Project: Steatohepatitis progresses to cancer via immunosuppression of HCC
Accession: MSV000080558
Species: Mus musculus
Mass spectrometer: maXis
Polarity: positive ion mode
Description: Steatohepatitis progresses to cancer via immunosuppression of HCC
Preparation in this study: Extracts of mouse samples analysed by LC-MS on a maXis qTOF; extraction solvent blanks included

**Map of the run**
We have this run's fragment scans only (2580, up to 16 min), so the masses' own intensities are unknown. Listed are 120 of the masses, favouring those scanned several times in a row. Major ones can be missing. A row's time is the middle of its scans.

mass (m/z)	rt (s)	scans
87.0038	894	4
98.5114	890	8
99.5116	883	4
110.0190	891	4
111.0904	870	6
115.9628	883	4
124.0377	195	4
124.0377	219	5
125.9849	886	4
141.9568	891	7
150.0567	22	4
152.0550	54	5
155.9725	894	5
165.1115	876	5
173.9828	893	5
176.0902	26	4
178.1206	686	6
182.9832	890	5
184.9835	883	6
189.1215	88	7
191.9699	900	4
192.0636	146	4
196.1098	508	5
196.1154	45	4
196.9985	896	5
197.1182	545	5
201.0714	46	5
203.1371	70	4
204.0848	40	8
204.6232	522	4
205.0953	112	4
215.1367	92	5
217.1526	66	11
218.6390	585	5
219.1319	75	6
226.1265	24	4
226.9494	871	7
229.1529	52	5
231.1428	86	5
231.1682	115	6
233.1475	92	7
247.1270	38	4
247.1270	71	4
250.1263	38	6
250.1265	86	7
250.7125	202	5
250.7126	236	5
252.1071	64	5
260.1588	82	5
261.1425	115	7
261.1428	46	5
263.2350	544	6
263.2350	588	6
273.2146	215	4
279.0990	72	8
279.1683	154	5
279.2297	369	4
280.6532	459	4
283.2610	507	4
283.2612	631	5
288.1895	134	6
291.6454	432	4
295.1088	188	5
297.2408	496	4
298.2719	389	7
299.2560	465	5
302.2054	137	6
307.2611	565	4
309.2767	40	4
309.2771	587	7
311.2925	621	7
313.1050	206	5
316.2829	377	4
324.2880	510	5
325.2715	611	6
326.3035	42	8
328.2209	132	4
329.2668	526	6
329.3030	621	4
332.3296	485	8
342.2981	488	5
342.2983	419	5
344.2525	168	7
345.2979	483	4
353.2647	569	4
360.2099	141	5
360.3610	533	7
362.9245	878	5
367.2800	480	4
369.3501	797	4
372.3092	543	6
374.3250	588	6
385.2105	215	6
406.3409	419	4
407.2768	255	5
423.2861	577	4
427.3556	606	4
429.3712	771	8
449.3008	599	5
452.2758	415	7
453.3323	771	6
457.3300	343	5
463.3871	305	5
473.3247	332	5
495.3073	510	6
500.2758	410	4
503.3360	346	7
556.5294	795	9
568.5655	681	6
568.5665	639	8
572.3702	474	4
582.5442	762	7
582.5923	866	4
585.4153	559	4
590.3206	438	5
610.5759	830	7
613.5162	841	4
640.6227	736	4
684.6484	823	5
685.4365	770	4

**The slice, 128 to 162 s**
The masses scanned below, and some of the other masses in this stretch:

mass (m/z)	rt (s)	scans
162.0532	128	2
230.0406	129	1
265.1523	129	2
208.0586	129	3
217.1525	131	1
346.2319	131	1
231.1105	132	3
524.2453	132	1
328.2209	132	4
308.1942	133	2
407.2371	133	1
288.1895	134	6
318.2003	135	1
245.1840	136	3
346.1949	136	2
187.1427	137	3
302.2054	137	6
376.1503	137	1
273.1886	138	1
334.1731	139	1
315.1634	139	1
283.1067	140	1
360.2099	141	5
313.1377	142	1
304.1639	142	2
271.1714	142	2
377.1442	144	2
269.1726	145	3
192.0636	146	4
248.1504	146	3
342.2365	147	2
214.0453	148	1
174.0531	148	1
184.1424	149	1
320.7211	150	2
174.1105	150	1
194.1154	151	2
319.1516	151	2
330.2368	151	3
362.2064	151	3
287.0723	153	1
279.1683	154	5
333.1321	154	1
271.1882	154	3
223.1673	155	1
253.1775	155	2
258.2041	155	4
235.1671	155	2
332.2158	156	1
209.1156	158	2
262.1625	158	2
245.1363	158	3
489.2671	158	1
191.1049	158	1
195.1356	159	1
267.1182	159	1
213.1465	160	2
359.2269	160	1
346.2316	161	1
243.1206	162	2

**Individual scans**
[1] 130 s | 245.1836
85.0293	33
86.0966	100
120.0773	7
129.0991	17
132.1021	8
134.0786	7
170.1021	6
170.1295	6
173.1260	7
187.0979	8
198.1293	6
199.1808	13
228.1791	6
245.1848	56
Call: Ion C12H25N2O3+, likely [M+H]+ of C12H24N2O3; structure open.
Assigned peaks: 86.0966: C5H12N+; 132.1021: C6H14NO2+; 134.0786: C5H12NO3+; 173.1260: C8H17N2O2+; 245.1848: precursor
Candidates for C12H24N2O3 [M+H]+, with the chance of each: Leucylleucine, CC(C)CC(N)C(=O)NC(CC(C)C)C(=O)O: 0.22; H-Leu-Ile-OH, CCC(C)C(NC(=O)C(N)CC(C)C)C(=O)O: 0.05; other: 0.73

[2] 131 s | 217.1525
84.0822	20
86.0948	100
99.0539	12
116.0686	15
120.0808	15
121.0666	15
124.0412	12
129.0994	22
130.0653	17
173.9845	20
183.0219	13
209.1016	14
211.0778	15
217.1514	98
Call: Composition C10H21N2O3+; not identified further. This scan alone may not settle the call.

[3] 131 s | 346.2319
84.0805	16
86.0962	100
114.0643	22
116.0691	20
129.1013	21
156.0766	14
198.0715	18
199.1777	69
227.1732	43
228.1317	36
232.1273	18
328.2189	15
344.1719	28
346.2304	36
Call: Tentative composition C16H32N3O5+.
Assigned peaks: 84.0805: C5H10N+; 86.0962: C5H12N+; 114.0643: C4H8N3O+; 116.0691: C5H10NO2+; 129.1013: C6H13N2O+; 199.1777: C11H23N2O+; 227.1732: C12H23N2O2+; 228.1317: C10H18N3O3+; 232.1273: C9H18N3O4+; 328.2189: C16H30N3O4+; 346.2304: precursor
Candidates for C16H31N3O5 [M+H]+, with the chance of each: Ile-Ile-Thr, CCC(C)C(N)C(=O)NC(C(=O)NC(C(=O)O)C(C)O)C(C)CC: 0.08; CCC(C)C(N)C(=O)NC(C(=O)NC(CCO)C(=O)O)C(C)CC (in silico): 0.08; other: 0.84

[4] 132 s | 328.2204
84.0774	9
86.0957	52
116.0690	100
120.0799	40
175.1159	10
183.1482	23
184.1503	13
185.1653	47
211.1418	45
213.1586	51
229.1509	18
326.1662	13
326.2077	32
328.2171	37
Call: Ion C16H30N3O4+, likely [M+H]+ of C16H29N3O4; structure open.
Assigned peaks: 86.0957: C5H12N+; 116.0690: C5H10NO2+; 120.0799: C8H10N+; 183.1482: C10H19N2O+; 211.1418: C11H19N2O2+; 213.1586: C11H21N2O2+; 229.1509: C11H21N2O3+; 328.2171: precursor
Candidates for C16H29N3O4 [M+H]+, with the chance of each: Val-Leu-Pro, CC(C)CC(NC(=O)C(N)C(C)C)C(=O)N1CCCC1C(=O)O: 0.29; Val-Ile-Pro, CCC(C)C(NC(=O)C(N)C(C)C)C(=O)N1CCCC1C(=O)O: 0.15; Ile-Val-Pro, CCC(C)C(N)C(=O)NC(C(=O)N1CCCC1C(=O)O)C(C)C: 0.03; Leu-Val-Pro, CC(C)CC(N)C(=O)NC(C(=O)N1CCCC1C(=O)O)C(C)C: 0.03; other: 0.50

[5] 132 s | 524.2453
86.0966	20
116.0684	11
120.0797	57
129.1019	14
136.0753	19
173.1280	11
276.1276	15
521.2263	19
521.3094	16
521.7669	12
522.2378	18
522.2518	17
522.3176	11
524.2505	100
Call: Low-mass fragments fit 120.0797 C8H10N+, 116.0684 C5H10NO2+, 86.0966 C5H12N+. Formula: undetermined. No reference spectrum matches.

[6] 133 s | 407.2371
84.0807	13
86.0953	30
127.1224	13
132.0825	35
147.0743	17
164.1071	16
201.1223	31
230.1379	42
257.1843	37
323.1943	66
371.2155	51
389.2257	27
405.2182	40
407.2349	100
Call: Tentative composition C18H35N2O8+.
Assigned peaks: 84.0807: C5H10N+; 86.0953: C5H12N+; 127.1224: C7H15N2+; 147.0743: C5H11N2O3+; 164.1071: C10H14NO+; 201.1223: C9H17N2O3+; 230.1379: C11H20NO4+; 257.1843: C13H25N2O3+; 323.1943: C17H27N2O4+; 371.2155: C18H31N2O6+; 389.2257: C18H33N2O7+; 407.2349: precursor

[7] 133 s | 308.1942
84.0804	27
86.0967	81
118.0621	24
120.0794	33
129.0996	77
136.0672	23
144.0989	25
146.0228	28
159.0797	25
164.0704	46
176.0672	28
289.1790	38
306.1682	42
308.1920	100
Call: Tentative composition C16H26N3O3+. This scan alone may not settle the call.

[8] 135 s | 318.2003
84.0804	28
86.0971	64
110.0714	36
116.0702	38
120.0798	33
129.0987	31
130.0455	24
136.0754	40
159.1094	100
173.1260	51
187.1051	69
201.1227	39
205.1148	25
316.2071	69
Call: Ion C14H28N3O5+, likely [M+H]+ of C14H27N3O5; structure open. This scan alone may not settle the call.
Assigned peaks: 84.0804: C5H10N+; 86.0971: C5H12N+; 110.0714: C5H8N3+; 116.0702: C5H10NO2+; 120.0798: C8H10N+; 136.0754: C8H10NO+; 173.1260: C8H17N2O2+; 187.1051: C8H15N2O3+; 201.1227: C9H17N2O3+; 205.1148: C8H17N2O4+

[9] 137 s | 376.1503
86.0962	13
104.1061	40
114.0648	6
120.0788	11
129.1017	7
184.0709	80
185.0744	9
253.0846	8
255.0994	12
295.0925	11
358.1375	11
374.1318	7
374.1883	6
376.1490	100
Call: Neutral losses: H2O to 358.1375. Low-mass fragments fit 104.1061 C5H14NO+, 86.0962 C5H12N+. Tentative formulas, best first: C15H26N3O6S+ 0.27. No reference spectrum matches.

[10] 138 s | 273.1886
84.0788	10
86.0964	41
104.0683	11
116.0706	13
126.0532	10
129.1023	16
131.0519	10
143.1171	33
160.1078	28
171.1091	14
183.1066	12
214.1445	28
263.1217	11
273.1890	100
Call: Ion C12H25N4O3+, likely [M+H]+ of C12H24N4O3; structure open. This scan alone may not settle the call.
Assigned peaks: 84.0788: C5H10N+; 86.0964: C5H12N+; 116.0706: C5H10NO2+; 126.0532: C6H8NO2+; 129.1023: C6H13N2O+; 143.1171: C7H15N2O+; 160.1078: C6H14N3O2+; 273.1890: precursor
Candidates for C12H24N4O3 [M+H]+, with the chance of each: CCC(C)C(NC(=O)CCCCNC(=N)N)C(=O)O (in silico): 0.09; CC(C)CC(NC(=O)CCCCNC(=N)N)C(=O)O (in silico): 0.05; other: 0.86

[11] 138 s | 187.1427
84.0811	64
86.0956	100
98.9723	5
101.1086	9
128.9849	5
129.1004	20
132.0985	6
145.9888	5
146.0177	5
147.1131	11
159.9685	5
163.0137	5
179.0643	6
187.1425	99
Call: Ion C9H19N2O2+, likely [M+H]+ of C9H18N2O2; structure open. This scan alone may not settle the call.
Assigned peaks: 84.0811: C5H10N+; 86.0956: C5H12N+; 129.1004: C6H13N2O+; 147.1131: C6H15N2O2+; 187.1425: precursor

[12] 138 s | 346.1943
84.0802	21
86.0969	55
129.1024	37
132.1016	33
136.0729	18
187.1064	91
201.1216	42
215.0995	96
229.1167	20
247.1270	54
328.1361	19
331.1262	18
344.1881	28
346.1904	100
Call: Low-mass fragments fit 129.1024 C6H13N2O+, 86.0969 C5H12N+, 84.0802 C5H10N+. Formula: undetermined. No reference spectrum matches.

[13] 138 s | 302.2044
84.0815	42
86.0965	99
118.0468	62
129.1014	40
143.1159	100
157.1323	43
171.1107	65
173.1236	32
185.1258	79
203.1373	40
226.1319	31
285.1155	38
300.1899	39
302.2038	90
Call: Ion C14H28N3O4+, likely [M+H]+ of C14H27N3O4; structure open. This scan alone may not settle the call.
Assigned peaks: 84.0815: C5H10N+; 86.0965: C5H12N+; 129.1014: C6H13N2O+; 143.1159: C7H15N2O+; 157.1323: C8H17N2O+; 171.1107: C8H15N2O2+; 185.1258: C9H17N2O2+; 203.1373: C9H19N2O3+; 302.2038: precursor
Candidates for C14H27N3O4 [M+H]+, with the chance of each: Ala-Leu-Val, CC(C)CC(NC(=O)C(C)N)C(=O)NC(C(=O)O)C(C)C: 0.16; Ala-Ile-Val, CCC(C)C(NC(=O)C(C)N)C(=O)NC(C(=O)O)C(C)C: 0.08; Ala-Val-Leu, CC(C)CC(NC(=O)C(NC(=O)C(C)N)C(C)C)C(=O)O: 0.03; other: 0.73

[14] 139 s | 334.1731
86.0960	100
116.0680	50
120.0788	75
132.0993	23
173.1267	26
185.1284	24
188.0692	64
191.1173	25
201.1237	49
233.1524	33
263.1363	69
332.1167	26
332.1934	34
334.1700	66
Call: Ion C17H24N3O4+, likely [M+H]+ of C17H23N3O4; structure open. This scan alone may not settle the call.
Assigned peaks: 86.0960: C5H12N+; 120.0788: C8H10N+; 132.0993: C6H14NO2+; 173.1267: C8H17N2O2+; 185.1284: C9H17N2O2+; 188.0692: C11H10NO2+; 191.1173: C11H15N2O+; 233.1524: C15H21O2+; 263.1363: C14H19N2O3+; 334.1700: precursor

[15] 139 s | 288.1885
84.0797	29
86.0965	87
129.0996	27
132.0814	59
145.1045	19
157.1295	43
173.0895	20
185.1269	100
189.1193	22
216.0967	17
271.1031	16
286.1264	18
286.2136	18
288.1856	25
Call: Composition C13H26N3O4+; not identified further. This scan alone may not settle the call.

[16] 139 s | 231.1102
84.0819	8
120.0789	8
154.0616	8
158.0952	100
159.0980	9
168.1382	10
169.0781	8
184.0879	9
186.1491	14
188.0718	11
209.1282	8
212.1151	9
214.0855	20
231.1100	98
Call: [M+H]+ of C13H14N2O2; a weak lead is Tetrahydroharman-3-carboxylic acid, CC1NC(C(=O)O)Cc2c1[nH]c1ccccc21 or something close to it.
Assigned peaks: 120.0789: C8H10N+; 158.0952: C11H12N+; 214.0855: C13H12NO2+; 231.1100: precursor
Candidates for C13H14N2O2 [M+H]+, with the chance of each: Tetrahydroharman-3-carboxylic acid, CC1NC(C(=O)O)Cc2c1[nH]c1ccccc21: 0.43; other: 0.57

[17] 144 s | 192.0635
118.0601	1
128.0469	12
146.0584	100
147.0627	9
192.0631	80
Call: Ion C10H10NO3+, likely [M+H]+ of C10H9NO3; structure open.
Assigned peaks: 146.0584: C9H8NO+; 192.0631: precursor
Candidates for C10H9NO3 [M+H]+, with the chance of each: (2-oxo-2,3-dihydro-1H-indol-3-yl)acetic acid, O=C(O)CC1C(O)=Nc2ccccc21: 0.22; 3-oxo-2,4-dihydro-1H-quinoline-2-carboxylic acid, O=C(O)C1Nc2ccccc2CC1=O: 0.06; 2-oxo-1,2,3,4-tetrahydroquinoline-4-carboxylic acid, O=C(O)C1CC(O)=Nc2ccccc21: 0.03; 5-hydroxyindole-3-acetic acid, O=C(O)Cc1c[nH]c2ccc(O)cc12: 0.03; other: 0.66

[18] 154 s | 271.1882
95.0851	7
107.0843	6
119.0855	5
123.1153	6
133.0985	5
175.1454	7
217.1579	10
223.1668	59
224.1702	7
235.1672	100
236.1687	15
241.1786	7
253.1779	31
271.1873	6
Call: Ion C15H27O4+, likely [M+H]+ of C15H26O4; structure open.
Assigned peaks: 95.0851: C7H11+; 107.0843: C8H11+; 119.0855: C9H11+; 123.1153: C9H15+; 175.1454: C13H19+; 217.1579: C15H21O+; 223.1668: C14H23O2+; 235.1672: C15H23O2+; 241.1786: C14H25O3+; 253.1779: C15H25O3+; 271.1873: precursor

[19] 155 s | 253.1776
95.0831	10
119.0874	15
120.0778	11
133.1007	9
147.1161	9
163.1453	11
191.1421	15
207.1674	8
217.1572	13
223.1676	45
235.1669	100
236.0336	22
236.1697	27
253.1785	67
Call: Appears at about the same time as scan 18, and the two masses fit one molecule, C15H26O4, as [M+H]+ there and [M+H-H2O]+ here. So this ion is probably C15H25O3+.
Assigned peaks: 133.1007: C10H13+; 147.1161: C11H15+; 163.1453: C12H19+; 191.1421: C13H19O+; 217.1572: C15H21O+; 223.1676: C14H23O2+; 235.1669: C15H23O2+; 253.1785: precursor

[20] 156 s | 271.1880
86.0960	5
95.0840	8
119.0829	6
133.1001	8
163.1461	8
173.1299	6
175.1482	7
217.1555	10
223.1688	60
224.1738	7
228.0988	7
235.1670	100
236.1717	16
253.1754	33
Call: Ion C15H27O4+, likely [M+H]+ of C15H26O4; structure open.
Assigned peaks: 95.0840: C7H11+; 133.1001: C10H13+; 163.1461: C12H19+; 173.1299: C13H17+; 175.1482: C13H19+; 217.1555: C15H21O+; 223.1688: C14H23O2+; 235.1670: C15H23O2+; 253.1754: C15H25O3+

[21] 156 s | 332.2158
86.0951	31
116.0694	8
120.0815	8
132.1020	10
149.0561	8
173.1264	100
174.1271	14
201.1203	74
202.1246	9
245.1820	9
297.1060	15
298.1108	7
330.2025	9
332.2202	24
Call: Ion C15H30N3O5+, likely [M+H]+ of C15H29N3O5; structure open.
Assigned peaks: 86.0951: C5H12N+; 116.0694: C5H10NO2+; 132.1020: C6H14NO2+; 173.1264: C8H17N2O2+; 201.1203: C9H17N2O3+; 245.1820: C12H25N2O3+
Candidates for C15H29N3O5 [M+H]+, with the chance of each: Ser-Leu-Leu, CC(C)CC(NC(=O)C(CC(C)C)NC(=O)C(N)CO)C(=O)O: 0.23; Ser-Leu-Ile, CCC(C)C(NC(=O)C(CC(C)C)NC(=O)C(N)CO)C(=O)O: 0.09; Ser-Ile-Leu, CCC(C)C(NC(=O)C(N)CO)C(=O)NC(CC(C)C)C(=O)O: 0.07; Ser-Ile-Ile, CCC(C)C(NC(=O)C(NC(=O)C(N)CO)C(C)CC)C(=O)O: 0.05; other: 0.56

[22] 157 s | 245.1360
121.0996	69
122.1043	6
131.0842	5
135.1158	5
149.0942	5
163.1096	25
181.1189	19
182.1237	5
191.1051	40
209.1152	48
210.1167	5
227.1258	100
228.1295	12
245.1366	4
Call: Composition C12H21O5+; not identified further.
Assigned peaks: 121.0996: C9H13+; 131.0842: C10H11+; 135.1158: C10H15+; 149.0942: C10H13O+; 163.1096: C11H15O+; 191.1051: C12H15O2+; 209.1152: C12H17O3+; 227.1258: C12H19O4+; 245.1366: precursor

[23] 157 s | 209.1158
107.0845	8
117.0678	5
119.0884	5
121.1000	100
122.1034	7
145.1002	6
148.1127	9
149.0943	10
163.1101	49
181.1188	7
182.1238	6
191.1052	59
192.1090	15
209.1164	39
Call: Composition C12H17O3+; not identified further.
Assigned peaks: 107.0845: C8H11+; 117.0678: C9H9+; 121.1000: C9H13+; 145.1002: C11H13+; 149.0943: C10H13O+; 163.1101: C11H15O+; 191.1052: C12H15O2+; 209.1164: precursor

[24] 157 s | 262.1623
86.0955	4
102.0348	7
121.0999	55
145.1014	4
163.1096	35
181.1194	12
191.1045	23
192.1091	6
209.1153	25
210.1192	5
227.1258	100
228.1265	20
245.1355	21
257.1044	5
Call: Ion C12H24NO5+, likely [M+NH4]+ of C12H20O5; structure open.
Assigned peaks: 121.0999: C9H13+; 145.1014: C11H13+; 163.1096: C11H15O+; 181.1194: C11H17O2+; 191.1045: C12H15O2+; 209.1153: C12H17O3+; 227.1258: C12H19O4+; 245.1355: C12H21O5+

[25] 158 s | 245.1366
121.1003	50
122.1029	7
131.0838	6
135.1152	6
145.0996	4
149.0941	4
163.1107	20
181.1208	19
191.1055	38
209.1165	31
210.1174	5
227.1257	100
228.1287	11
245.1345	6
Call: Comes out with scan 24, and together they fit one molecule, C12H20O5, as [M+NH4]+ there and [M+H]+ here. The ion is then C12H21O5+.
Assigned peaks: 121.1003: C9H13+; 131.0838: C10H11+; 135.1152: C10H15+; 145.0996: C11H13+; 149.0941: C10H13O+; 163.1107: C11H15O+; 181.1208: C11H17O2+; 191.1055: C12H15O2+; 209.1165: C12H17O3+; 227.1257: C12H19O4+; 245.1345: precursor

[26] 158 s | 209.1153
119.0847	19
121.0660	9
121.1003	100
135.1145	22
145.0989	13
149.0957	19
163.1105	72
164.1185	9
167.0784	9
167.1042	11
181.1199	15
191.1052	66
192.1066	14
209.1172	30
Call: Appears at about the same time as scan 24, and together they fit one molecule, C12H20O5, as [M+NH4]+ there and [M+H-2H2O]+ here. The ion is then C12H17O3+.
Assigned peaks: 119.0847: C9H11+; 121.1003: C9H13+; 135.1145: C10H15+; 145.0989: C11H13+; 149.0957: C10H13O+; 163.1105: C11H15O+; 167.1042: C10H15O2+; 181.1199: C11H17O2+; 191.1052: C12H15O2+; 209.1172: precursor

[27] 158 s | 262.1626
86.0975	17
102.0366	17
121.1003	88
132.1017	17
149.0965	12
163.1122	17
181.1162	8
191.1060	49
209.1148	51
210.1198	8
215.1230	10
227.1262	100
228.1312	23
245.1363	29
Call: Ion C12H24NO5+, likely [M+NH4]+ of C12H20O5; structure open.
Assigned peaks: 121.1003: C9H13+; 191.1060: C12H15O2+; 209.1148: C12H17O3+; 227.1262: C12H19O4+; 245.1363: C12H21O5+

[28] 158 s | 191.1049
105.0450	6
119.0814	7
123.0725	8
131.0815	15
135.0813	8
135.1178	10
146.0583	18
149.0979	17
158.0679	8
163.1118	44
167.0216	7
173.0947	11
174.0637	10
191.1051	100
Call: Tentative composition C12H15O2+.

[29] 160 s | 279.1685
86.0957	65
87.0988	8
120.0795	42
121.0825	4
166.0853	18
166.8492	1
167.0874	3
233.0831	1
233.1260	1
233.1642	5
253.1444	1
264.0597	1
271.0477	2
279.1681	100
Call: C15H22N2O3, [M+H]+: H-Leu-Phe-OH or an isomer (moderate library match). CC(C)CC(N)C(=O)NC(Cc1ccccc1)C(=O)O.
Assigned peaks: 86.0957: C5H12N+; 120.0795: C8H10N+; 166.0853: C9H12NO2+; 279.1681: precursor

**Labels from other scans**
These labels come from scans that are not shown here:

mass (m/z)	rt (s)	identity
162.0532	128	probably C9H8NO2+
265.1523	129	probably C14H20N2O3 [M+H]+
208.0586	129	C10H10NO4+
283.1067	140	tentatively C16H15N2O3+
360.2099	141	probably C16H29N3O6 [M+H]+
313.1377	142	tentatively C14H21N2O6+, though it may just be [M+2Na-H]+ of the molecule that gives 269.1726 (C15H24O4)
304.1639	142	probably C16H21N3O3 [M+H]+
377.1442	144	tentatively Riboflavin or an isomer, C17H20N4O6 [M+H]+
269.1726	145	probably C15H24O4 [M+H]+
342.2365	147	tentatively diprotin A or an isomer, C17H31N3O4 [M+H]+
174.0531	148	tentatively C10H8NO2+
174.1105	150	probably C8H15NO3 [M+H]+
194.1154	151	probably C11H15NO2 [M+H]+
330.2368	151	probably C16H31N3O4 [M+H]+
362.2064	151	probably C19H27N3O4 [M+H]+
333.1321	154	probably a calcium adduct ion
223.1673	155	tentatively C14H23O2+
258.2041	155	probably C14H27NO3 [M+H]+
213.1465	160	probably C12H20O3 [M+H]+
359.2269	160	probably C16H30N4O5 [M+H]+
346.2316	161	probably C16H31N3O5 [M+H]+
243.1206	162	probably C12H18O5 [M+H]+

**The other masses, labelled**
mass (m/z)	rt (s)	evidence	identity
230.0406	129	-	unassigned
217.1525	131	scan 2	probably C10H21N2O3+
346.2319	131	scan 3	tentatively C16H32N3O5+
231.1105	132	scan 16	tentatively Tetrahydroharman-3-carboxylic acid or an isomer, C13H14N2O2 [M+H]+
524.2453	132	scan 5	unassigned
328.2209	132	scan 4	probably C16H29N3O4 [M+H]+
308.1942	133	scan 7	tentatively C16H26N3O3+
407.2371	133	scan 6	tentatively C18H35N2O8+
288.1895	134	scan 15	probably C13H26N3O4+
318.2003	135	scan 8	probably C14H27N3O5 [M+H]+
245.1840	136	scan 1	probably C12H24N2O3 [M+H]+
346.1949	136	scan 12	unassigned
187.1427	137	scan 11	probably C9H18N2O2 [M+H]+
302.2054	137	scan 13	probably C14H27N3O4 [M+H]+
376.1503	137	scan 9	unassigned
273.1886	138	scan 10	probably C12H24N4O3 [M+H]+
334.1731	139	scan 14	probably C17H23N3O4 [M+H]+
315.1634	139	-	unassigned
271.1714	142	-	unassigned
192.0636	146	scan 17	probably C10H9NO3 [M+H]+
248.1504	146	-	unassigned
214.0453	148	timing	probably [M+Na]+ of the molecule that gives 192.0636 (C10H9NO3)
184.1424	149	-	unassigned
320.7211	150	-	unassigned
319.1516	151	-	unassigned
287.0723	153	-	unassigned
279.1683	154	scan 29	tentatively H-Leu-Phe-OH or an isomer, C15H22N2O3 [M+H]+
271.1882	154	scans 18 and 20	probably C15H26O4 [M+H]+
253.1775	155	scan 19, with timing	probably [M+H-H2O]+ of the molecule that gives 271.1882 (C15H26O4)
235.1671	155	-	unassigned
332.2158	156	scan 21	probably C15H29N3O5 [M+H]+
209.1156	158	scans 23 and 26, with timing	probably [M+H-2H2O]+ of the molecule that gives 245.1363 (C12H20O5)
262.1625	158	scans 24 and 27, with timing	probably [M+NH4]+ of the molecule that gives 245.1363 (C12H20O5)
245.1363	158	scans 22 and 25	probably C12H20O5 [M+H]+
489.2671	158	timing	probably [2M+H]+ of the molecule that gives 245.1363 (C12H20O5)
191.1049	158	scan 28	tentatively C12H15O2+
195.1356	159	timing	probably [M+H-H2O]+ of the molecule that gives 213.1465 (C12H20O3)
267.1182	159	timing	probably [M+Na]+ of the molecule that gives 245.1363 (C12H20O5)

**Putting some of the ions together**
- At 146 s, 2 masses probably come from one molecule, C10H9NO3: 192.0636 [M+H]+ and 214.0453 [M+Na]+.
- At 154 s, 2 masses probably come from one molecule, C15H26O4: 271.1882 [M+H]+ and 253.1775 [M+H-H2O]+.
- At 158 s, 5 masses probably come from one molecule, C12H20O5: 245.1363 [M+H]+, 267.1182 [M+Na]+, 262.1625 [M+NH4]+, 209.1156 [M+H-2H2O]+ and 489.2671 [2M+H]+.
- At 160 s, 2 masses probably come from one molecule, C12H20O3: 213.1465 [M+H]+ and 195.1356 [M+H-H2O]+.